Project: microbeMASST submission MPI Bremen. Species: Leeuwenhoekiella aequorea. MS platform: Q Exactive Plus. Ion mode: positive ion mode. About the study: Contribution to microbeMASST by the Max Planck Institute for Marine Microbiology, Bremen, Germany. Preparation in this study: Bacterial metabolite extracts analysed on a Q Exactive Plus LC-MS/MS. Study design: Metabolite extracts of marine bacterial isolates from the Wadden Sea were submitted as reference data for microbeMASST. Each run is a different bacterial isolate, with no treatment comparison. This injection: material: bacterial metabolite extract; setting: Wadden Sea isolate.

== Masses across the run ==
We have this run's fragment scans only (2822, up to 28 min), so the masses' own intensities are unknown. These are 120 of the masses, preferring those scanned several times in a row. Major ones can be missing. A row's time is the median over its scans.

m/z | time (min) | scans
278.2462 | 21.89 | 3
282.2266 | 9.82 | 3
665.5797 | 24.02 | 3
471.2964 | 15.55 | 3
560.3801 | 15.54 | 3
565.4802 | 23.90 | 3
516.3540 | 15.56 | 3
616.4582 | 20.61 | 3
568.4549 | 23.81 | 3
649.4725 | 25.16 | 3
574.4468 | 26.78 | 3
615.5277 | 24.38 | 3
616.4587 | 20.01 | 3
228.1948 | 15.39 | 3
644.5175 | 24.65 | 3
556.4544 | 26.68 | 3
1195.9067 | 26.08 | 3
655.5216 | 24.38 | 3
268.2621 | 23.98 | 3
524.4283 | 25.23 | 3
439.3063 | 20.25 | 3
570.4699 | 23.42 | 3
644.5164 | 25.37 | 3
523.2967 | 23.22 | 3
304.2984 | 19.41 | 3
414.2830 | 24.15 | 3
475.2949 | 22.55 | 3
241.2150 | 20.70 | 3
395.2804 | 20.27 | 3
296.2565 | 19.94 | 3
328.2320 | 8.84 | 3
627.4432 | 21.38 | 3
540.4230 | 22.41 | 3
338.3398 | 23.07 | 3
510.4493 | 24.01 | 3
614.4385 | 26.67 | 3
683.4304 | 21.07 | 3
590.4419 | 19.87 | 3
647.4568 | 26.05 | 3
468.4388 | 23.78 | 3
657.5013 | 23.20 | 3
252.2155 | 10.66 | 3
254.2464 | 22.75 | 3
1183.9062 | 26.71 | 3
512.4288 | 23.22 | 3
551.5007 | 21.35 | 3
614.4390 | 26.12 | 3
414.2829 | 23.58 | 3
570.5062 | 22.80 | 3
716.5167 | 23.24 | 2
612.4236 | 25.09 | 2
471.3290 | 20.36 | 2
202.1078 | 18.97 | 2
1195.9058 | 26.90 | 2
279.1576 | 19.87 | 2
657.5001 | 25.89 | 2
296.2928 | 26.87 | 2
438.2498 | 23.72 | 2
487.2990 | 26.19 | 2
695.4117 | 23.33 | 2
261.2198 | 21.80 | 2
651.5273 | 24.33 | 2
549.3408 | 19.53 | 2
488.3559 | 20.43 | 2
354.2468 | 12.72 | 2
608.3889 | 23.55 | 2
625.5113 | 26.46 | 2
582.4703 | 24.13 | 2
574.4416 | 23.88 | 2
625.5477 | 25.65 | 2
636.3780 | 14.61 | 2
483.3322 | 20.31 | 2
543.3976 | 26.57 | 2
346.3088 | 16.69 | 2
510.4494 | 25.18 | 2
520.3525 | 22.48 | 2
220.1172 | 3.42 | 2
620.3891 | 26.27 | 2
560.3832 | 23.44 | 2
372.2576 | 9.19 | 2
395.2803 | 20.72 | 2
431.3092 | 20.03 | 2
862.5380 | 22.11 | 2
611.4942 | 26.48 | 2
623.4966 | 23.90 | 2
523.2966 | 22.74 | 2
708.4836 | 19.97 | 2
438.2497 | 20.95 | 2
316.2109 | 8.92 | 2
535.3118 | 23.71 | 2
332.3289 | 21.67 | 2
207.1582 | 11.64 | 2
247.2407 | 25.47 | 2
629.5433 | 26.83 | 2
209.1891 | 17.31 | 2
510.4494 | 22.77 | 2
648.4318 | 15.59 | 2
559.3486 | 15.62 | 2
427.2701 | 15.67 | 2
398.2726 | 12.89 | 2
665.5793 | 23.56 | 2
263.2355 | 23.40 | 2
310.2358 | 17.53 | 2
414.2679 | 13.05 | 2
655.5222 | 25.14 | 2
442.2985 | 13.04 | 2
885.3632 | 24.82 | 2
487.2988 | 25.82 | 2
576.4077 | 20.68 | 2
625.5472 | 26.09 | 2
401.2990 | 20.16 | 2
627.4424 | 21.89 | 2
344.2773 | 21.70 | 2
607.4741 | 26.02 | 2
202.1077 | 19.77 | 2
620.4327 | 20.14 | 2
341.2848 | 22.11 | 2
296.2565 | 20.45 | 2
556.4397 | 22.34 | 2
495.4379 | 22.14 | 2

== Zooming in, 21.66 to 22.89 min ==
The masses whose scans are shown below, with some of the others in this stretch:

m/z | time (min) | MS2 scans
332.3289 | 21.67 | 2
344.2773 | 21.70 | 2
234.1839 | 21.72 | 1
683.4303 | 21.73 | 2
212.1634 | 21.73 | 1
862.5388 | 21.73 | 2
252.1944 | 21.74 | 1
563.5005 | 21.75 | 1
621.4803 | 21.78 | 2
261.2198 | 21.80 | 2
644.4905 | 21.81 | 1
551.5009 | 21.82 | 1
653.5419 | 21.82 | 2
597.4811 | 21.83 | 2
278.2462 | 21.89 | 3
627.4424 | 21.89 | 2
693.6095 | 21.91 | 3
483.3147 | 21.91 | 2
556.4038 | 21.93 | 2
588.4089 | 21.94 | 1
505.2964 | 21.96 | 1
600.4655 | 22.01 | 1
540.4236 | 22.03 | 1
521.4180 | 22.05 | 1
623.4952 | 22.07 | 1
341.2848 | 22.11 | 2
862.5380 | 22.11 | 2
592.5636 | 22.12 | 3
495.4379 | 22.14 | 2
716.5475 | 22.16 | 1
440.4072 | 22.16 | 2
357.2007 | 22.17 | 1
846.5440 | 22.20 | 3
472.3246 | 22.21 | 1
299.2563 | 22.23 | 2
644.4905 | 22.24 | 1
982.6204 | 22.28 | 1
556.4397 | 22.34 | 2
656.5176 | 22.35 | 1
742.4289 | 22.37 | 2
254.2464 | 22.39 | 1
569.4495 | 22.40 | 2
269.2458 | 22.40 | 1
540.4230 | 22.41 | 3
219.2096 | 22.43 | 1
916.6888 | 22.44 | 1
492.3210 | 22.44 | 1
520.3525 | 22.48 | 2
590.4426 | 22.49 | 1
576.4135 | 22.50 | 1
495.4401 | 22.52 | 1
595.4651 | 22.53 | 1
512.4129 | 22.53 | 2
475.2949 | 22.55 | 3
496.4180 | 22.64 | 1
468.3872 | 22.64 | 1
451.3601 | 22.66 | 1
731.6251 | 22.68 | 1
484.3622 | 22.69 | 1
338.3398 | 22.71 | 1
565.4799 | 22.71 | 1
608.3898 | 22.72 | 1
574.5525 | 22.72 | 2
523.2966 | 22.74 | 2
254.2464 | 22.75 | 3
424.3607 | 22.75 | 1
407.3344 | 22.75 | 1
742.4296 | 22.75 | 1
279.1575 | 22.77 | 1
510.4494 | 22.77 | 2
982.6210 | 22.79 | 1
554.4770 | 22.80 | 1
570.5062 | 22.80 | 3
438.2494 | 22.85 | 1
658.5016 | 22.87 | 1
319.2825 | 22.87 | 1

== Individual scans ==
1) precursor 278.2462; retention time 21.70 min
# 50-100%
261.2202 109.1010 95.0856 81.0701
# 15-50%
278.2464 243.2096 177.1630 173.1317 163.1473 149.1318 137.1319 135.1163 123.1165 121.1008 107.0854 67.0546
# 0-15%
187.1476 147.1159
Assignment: Peaks explained: 261.2202 C18H29O+, 95.0856 C7H11+. Ion formula C18H32NO+; adduct and structure open. Estimated probability 0.96.

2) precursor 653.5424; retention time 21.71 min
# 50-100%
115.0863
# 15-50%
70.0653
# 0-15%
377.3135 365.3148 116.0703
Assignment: Assigned ions: 115.0863 C5H11N2O+, 70.0653 C4H8N+. Likely formula C38H72N2O6 ([M+H]+, ion C38H73N2O6+). Estimated probability 0.86. Likely class: Carboxylic acids and derivatives.
Possible structures for C38H72N2O6 [M+H]+ (probability): CC(C)CCCCCCCCCCCC(CC(=O)NC(CCCN)C(=O)O)OC(=O)CC(=O)CCCCCCCCCCC(C)C (in silico): 0.15; not listed: 0.85

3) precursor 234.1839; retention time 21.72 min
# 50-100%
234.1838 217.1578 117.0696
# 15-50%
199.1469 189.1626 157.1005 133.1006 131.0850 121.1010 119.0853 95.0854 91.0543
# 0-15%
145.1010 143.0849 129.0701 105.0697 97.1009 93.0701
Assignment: Fragments: 217.1578 C15H21O+, 131.0850 C10H11+, 117.0696 C9H9+, 91.0543 C7H7+. Ion formula C15H24NO+; adduct and structure open. Estimated probability 0.98. Likely class: Benzene and substituted derivatives.

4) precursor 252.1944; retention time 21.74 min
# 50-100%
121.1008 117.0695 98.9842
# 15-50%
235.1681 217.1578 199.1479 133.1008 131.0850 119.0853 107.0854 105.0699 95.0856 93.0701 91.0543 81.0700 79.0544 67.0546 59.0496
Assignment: Assigned product ions: 133.1008 C10H13+, 131.0850 C10H11+, 121.1008 C9H13+, 117.0695 C9H9+, 93.0701 C7H9+, 91.0543 C7H7+. Ion formula C15H26NO2+; adduct and structure open. Estimated probability 0.99.

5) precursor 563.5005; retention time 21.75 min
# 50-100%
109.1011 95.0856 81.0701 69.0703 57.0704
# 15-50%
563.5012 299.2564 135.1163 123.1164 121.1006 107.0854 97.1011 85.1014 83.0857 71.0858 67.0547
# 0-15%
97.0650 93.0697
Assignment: Assigned ions: 95.0856 C7H11+, 81.0701 C6H9+, 57.0704 C4H9+. Likely formula C36H68O5 ([M+H-H2O]+, ion C36H67O4+). Estimated probability 0.90. Likely class: Glycerolipids.

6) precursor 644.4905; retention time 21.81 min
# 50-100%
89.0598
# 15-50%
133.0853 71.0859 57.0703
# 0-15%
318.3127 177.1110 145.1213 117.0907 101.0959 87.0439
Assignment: Peaks explained: 133.0853 C6H13O3+, 89.0598 C4H9O2+, 71.0859 C5H11+, 57.0703 C4H9+. Likely formula C32H66O11 ([M+NH4]+, ion C32H70NO11+). Estimated probability 0.94. Likely class: Organooxygen compounds.
Possible structures for C32H66O11 [M+NH4]+ (probability): CCCCCCCCCCCCOCCOCCOCCOCCOCCOCCOCCOCCOCCOCCO: 0.53; not listed: 0.47

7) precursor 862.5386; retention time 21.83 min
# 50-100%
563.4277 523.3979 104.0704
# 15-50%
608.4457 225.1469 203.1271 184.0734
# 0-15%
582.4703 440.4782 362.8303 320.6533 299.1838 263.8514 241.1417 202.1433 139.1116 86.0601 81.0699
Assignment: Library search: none. No confident formula. By mass alone: 139.1116 C9H15O+, 104.0704 C4H10NO2+, 86.0601 C4H8NO+, 81.0699 C6H9+.

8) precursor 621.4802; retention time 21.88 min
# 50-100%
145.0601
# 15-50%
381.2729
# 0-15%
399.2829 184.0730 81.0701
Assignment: Ion formula C36H65N2O6+; adduct and structure open. Another ion of the same compound would help confirm this. Estimated probability 0.91.

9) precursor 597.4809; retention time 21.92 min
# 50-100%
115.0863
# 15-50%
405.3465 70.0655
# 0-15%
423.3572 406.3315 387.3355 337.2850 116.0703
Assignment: Assigned ions: 423.3572 C25H47N2O3+, 406.3315 C25H44NO3+, 405.3465 C25H45N2O2+, 116.0703 C5H10NO2+, 115.0863 C5H11N2O+, 70.0655 C4H8N+. Likely formula C34H64N2O6 ([M+H]+, ion C34H65N2O6+). Estimated probability 0.97. Likely class: Carboxylic acids and derivatives.

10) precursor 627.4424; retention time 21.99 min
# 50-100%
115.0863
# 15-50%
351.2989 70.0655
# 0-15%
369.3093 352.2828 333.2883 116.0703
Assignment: Ion formula probably C33H65NNaO6S+. The selected precursor is its M+1 isotope peak.

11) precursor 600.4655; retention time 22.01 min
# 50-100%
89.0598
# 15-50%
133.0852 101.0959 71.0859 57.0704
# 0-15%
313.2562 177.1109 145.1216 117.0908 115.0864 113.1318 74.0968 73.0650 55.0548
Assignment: Assigned product ions: 145.1216 C8H17O2+, 133.0852 C6H13O3+, 101.0959 C6H13O+, 89.0598 C4H9O2+, 71.0859 C5H11+, 57.0704 C4H9+. Ion formula C30H66NO10+; adduct and structure open. Estimated probability 1.00. Likely class: Organooxygen compounds.

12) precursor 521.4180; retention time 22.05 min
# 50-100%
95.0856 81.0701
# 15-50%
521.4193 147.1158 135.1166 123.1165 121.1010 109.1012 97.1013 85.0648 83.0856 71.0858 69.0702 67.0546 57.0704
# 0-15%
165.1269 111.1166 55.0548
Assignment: Fragments: 95.0856 C7H11+, 81.0701 C6H9+. Ion formula probably C32H57O5+. Estimated probability 0.52.

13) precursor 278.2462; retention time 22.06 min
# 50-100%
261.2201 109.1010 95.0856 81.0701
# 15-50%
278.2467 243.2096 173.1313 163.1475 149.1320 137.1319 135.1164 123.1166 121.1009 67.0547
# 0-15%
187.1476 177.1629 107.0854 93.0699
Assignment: Peaks explained: 261.2201 C18H29O+, 243.2096 C18H27+, 123.1166 C9H15+, 109.1010 C8H13+, 95.0856 C7H11+, 81.0701 C6H9+. Probably FA 18:3 amide, C18H31NO, as [M+H]+. Estimated probability 0.75.

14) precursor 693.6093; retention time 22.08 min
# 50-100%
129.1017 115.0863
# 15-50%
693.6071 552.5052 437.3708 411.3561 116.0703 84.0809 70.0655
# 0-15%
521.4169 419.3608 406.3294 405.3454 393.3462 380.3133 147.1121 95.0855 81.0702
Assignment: Fragments: 411.3561 C24H47N2O3+, 129.1017 C6H13N2O+, 115.0863 C5H11N2O+, 84.0809 C5H10N+. Likely formula C42H80N2O5 ([M+H]+, ion C42H81N2O5+). Estimated probability 0.93. Likely class: Carboxylic acids and derivatives.
Possible structures for C42H80N2O5 [M+H]+ (probability): CCCCCCCCC=CCCCCCCCC(=O)OC(CCCCCCCCCCCCCCC)CC(=O)NC(CCCCN)C(=O)O (in silico): 0.07; CCCCCCCCCCCCCCCC(CC(=O)NC(CCCN)C(=O)O)OC(=O)CCCCCCCCCC1CC1CCCCCC: 0.03; not listed: 0.90

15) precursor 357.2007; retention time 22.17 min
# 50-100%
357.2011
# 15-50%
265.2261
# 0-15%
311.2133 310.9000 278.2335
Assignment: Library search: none. Formula candidates: C17H29N2O6+ 0.08.

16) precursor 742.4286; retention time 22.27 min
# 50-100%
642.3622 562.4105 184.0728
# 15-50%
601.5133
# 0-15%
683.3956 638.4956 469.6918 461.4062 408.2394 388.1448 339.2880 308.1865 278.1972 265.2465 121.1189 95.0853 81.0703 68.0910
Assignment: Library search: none. No confident formula. By mass alone: 95.0853 C7H11+, 81.0703 C6H9+.

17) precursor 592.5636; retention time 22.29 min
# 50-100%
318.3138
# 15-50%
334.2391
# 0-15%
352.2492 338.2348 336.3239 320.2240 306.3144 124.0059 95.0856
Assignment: Fragment formulas: 318.3138 C22H40N+, 306.3144 C21H40N+, 95.0856 C7H11+. Likely formula C38H73NO3 ([M+H]+, ion C38H74NO3+). Estimated probability 0.96.

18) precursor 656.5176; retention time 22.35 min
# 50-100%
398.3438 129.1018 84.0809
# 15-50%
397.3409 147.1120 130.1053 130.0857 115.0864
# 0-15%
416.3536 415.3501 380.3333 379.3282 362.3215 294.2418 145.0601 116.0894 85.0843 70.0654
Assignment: Ion formula probably C36H70N3O7+. Another ion of the same compound would help confirm this. Estimated probability 0.90.

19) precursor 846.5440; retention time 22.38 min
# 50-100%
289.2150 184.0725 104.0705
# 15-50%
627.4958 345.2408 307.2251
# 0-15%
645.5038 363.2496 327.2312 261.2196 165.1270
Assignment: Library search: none. No confident formula. By mass alone: 165.1270 C11H17O+, 104.0705 C4H10NO2+.

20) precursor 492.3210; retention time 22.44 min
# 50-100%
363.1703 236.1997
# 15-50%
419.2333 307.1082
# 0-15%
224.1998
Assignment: Ion formula C28H47NO4P+; adduct and structure open. Another ion of the same compound would help confirm this. Estimated probability 0.92.

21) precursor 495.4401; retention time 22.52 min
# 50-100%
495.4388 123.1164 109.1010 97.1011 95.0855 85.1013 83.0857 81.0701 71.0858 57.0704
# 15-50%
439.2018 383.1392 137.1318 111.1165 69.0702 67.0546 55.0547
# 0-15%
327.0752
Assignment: Peaks explained: 109.1010 C8H13+, 97.1011 C7H13+, 95.0855 C7H11+, 81.0701 C6H9+, 71.0858 C5H11+, 57.0704 C4H9+. Likely formula C31H60O5 ([M+H-H2O]+, ion C31H59O4+). Estimated probability 0.99. Likely class: Glycerolipids.

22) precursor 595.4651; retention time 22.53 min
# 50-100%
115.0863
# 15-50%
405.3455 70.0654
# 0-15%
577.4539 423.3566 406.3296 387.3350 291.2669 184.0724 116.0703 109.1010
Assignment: Assigned ions: 406.3296 C25H44NO3+, 405.3455 C25H45N2O2+, 115.0863 C5H11N2O+, 70.0654 C4H8N+. Likely formula C34H62N2O6 ([M+H]+, ion C34H63N2O6+). Estimated probability 0.78.

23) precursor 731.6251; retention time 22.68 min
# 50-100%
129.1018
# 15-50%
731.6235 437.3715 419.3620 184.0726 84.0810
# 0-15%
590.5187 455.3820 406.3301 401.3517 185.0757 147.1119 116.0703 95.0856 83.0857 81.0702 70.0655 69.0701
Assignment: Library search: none. No confident formula. By mass alone: 129.1018 C6H13N2O+, 116.0703 C5H10NO2+, 95.0856 C7H11+, 84.0810 C5H10N+, 81.0702 C6H9+.

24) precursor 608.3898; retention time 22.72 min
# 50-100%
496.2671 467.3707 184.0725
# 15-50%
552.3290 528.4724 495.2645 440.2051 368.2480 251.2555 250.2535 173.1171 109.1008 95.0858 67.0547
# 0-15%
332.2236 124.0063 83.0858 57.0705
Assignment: Fragments: 496.2671 C22H43NO9P+, 467.3707 C28H51O5+, 184.0725 C5H15NO4P+. Ion formula C30H59NO9P+; adduct and structure open. Estimated probability 0.93. Likely class: Glycerophospholipids.

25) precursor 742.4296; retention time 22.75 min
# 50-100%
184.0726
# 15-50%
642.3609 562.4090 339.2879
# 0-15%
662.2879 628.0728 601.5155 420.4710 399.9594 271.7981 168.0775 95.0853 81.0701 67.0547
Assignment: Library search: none. Formula candidates: C36H65NNaO13+ 0.16. By mass alone: 95.0853 C7H11+, 81.0701 C6H9+, 67.0547 C5H7+.

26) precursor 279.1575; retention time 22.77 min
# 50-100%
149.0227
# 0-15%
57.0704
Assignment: [M+H]+ of C16H22O4; a weak lead is Dibutyl phthalate, CCCCOC(=O)c1ccccc1C(=O)OCCCC or something close to it. Estimated probability 0.58. Likely class: Benzene and substituted derivatives.
Possible structures for C16H22O4 [M+H]+ (probability): Dibutyl phthalate, CCCCOC(=O)c1ccccc1C(=O)OCCCC: 0.41; Diisobutyl phthalate, CC(C)COC(=O)c1ccccc1C(=O)OCC(C)C: 0.10; Octyl hydrogen phthalate, CCCCCCCCOC(=O)c1ccccc1C(=O)O: 0.08; MEHP, CCCCC(CC)COC(=O)c1ccccc1C(=O)O: 0.04; not listed: 0.37

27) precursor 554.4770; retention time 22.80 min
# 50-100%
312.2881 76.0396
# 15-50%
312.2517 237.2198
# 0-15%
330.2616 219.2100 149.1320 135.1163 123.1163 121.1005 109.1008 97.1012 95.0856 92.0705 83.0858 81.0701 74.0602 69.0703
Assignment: Assigned product ions: 312.2881 C19H38NO2+, 312.2517 C18H34NO3+, 76.0396 C2H6NO2+. [M+H]+ of C33H63NO5; a weak lead is CC(C)CCCCCCCCCCCC(=O)OC(CCCCCCCCCCC(C)C)CC(=O)NCC(=O)O or something close to it. Estimated probability 0.53. Likely class: Carboxylic acids and derivatives.
Possible structures for C33H63NO5 [M+H]+ (probability): CC(C)CCCCCCCCCCCC(=O)OC(CCCCCCCCCCC(C)C)CC(=O)NCC(=O)O: 0.09; Topostin B-553, CCCCCCCCCCCCCC(CC(=O)NCC(=O)O)OC(=O)CCCCCCCCCCCC(C)C: 0.09; not listed: 0.82

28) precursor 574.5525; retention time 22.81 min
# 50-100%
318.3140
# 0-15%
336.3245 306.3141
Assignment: Assigned product ions: 336.3245 C22H42NO+, 318.3140 C22H40N+, 306.3141 C21H40N+. Ion formula C38H72NO2+; adduct and structure open. Estimated probability 1.00.

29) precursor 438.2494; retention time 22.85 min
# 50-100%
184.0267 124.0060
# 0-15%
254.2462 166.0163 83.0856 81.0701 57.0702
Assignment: Fragments: 184.0267 C4H10NO5S+, 166.0163 C4H8NO4S+, 124.0060 C2H6NO3S+. Likely formula C20H39NO7S ([M+H]+, ion C20H40NO7S+). Estimated probability 0.96. Likely class: Carboxylic acids and derivatives.

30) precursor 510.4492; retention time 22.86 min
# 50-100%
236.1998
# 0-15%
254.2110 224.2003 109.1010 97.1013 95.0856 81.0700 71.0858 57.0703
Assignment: Ion formula C31H60NO4+; adduct and structure open. Estimated probability 1.00.

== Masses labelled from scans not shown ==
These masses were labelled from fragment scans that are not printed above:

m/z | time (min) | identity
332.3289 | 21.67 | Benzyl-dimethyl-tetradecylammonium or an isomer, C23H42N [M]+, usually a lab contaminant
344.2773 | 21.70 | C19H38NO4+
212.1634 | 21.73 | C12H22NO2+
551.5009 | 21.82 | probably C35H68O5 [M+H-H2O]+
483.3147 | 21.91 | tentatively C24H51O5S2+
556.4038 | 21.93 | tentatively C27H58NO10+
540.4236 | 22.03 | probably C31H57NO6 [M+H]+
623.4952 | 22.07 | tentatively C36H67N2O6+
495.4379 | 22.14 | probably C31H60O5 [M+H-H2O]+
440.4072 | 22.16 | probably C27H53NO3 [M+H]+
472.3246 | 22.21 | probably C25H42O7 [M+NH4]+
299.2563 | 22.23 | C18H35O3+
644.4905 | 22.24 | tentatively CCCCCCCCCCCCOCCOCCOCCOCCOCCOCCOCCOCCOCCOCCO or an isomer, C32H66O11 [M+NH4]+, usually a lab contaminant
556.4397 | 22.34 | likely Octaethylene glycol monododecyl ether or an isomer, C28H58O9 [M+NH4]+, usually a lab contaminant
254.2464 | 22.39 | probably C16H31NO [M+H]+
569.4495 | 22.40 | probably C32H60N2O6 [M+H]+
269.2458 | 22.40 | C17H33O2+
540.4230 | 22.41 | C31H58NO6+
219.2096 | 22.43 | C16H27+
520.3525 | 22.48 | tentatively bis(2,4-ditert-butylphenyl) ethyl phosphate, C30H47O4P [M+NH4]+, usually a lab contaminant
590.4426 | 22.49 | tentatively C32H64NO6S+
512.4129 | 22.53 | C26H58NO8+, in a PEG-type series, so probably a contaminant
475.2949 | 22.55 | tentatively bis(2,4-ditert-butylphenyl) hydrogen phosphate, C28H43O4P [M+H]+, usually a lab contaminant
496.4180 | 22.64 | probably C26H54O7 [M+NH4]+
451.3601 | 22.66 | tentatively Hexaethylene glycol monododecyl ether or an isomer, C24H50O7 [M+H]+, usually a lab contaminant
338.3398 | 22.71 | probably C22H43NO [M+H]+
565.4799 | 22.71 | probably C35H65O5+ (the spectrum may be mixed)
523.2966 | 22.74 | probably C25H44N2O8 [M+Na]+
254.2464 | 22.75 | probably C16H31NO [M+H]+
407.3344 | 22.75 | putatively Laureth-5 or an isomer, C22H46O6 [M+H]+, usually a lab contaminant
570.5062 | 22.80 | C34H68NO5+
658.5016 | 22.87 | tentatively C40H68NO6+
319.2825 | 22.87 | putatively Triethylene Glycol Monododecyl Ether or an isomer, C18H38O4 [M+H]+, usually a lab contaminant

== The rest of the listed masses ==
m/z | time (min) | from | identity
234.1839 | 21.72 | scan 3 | C15H24NO+
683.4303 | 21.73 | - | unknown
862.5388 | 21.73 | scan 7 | unknown
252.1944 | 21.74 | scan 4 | C15H26NO2+
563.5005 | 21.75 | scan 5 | probably C36H68O5 [M+H-H2O]+
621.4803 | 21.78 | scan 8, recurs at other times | probably C36H65N2O6+ (perhaps background, or a peak's tail)
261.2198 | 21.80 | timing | probably [M+H-NH3]+ of the molecule that gives 278.2462 (likely FA 18:3 amide)
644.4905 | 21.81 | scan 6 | probably C32H66O11 [M+NH4]+, in a PEG-type series, so probably a contaminant
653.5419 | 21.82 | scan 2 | probably C38H72N2O6 [M+H]+
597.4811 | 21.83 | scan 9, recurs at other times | probably C34H64N2O6 [M+H]+ (perhaps background, or a peak's tail)
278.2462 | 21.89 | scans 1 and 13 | likely FA 18:3 amide, C18H31NO [M+H]+
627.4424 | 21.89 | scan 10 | perhaps an isotope peak of C33H65NNaO6S+
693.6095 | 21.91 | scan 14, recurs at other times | probably C42H80N2O5 [M+H]+ (perhaps background, or a peak's tail)
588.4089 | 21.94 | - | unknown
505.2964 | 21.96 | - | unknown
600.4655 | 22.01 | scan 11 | C30H66NO10+, in a PEG-type series, so probably a contaminant
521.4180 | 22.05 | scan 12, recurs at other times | tentatively C32H57O5+ (perhaps background, or a peak's tail)
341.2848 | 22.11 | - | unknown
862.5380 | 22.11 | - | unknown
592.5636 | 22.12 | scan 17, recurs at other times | probably C38H73NO3 [M+H]+ (perhaps background, or a peak's tail)
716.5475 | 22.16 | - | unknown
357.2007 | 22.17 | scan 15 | unknown
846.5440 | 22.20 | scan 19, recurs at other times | unknown (perhaps background, or a peak's tail)
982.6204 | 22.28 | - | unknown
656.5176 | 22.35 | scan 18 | tentatively C36H70N3O7+
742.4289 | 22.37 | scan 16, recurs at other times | unknown (perhaps background, or a peak's tail)
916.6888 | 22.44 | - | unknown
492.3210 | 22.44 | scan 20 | probably C28H47NO4P+
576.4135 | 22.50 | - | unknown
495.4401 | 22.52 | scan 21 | probably C31H60O5 [M+H-H2O]+
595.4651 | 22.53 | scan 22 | probably C34H62N2O6 [M+H]+
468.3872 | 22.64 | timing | probably [M+NH4]+ of the molecule that gives 451.3601 (tentatively Hexaethylene glycol monododecyl ether or an isomer), usually a lab contaminant
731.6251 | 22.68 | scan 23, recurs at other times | unknown (perhaps background, or a peak's tail)
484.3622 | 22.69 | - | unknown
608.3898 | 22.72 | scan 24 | C30H59NO9P+
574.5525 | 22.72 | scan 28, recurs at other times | C38H72NO2+ (perhaps background, or a peak's tail)
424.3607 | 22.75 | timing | probably [M+NH4]+ of the molecule that gives 407.3344 (putatively Laureth-5 or an isomer), usually a lab contaminant
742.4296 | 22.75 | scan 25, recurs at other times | unknown (perhaps background, or a peak's tail)
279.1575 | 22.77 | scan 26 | tentatively Dibutyl phthalate or an isomer, C16H22O4 [M+H]+, usually a lab contaminant
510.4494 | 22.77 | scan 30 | C31H60NO4+
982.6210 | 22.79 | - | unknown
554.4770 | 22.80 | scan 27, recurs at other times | tentatively CC(C)CCCCCCCCCCCC(=O)OC(CCCCCCCCCCC(C)C)CC(=O)NCC(=O)O or an isomer, C33H63NO5 [M+H]+ (perhaps background, or a peak's tail)
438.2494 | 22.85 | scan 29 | probably C20H39NO7S [M+H]+

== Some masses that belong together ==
- At 21.89 min, 2 masses probably come from one molecule, likely FA 18:3 amide (C18H31NO): 278.2462 [M+H]+ and 261.2198 [M+H-NH3]+.
- At 22.66 min, 2 masses probably come from one molecule, tentatively Hexaethylene glycol monododecyl ether or an isomer (C24H50O7), usually a lab contaminant: 451.3601 [M+H]+ and 468.3872 [M+NH4]+.
- At 22.75 min, 2 masses probably come from one molecule, putatively Laureth-5 or an isomer (C22H46O6), usually a lab contaminant: 407.3344 [M+H]+ and 424.3607 [M+NH4]+.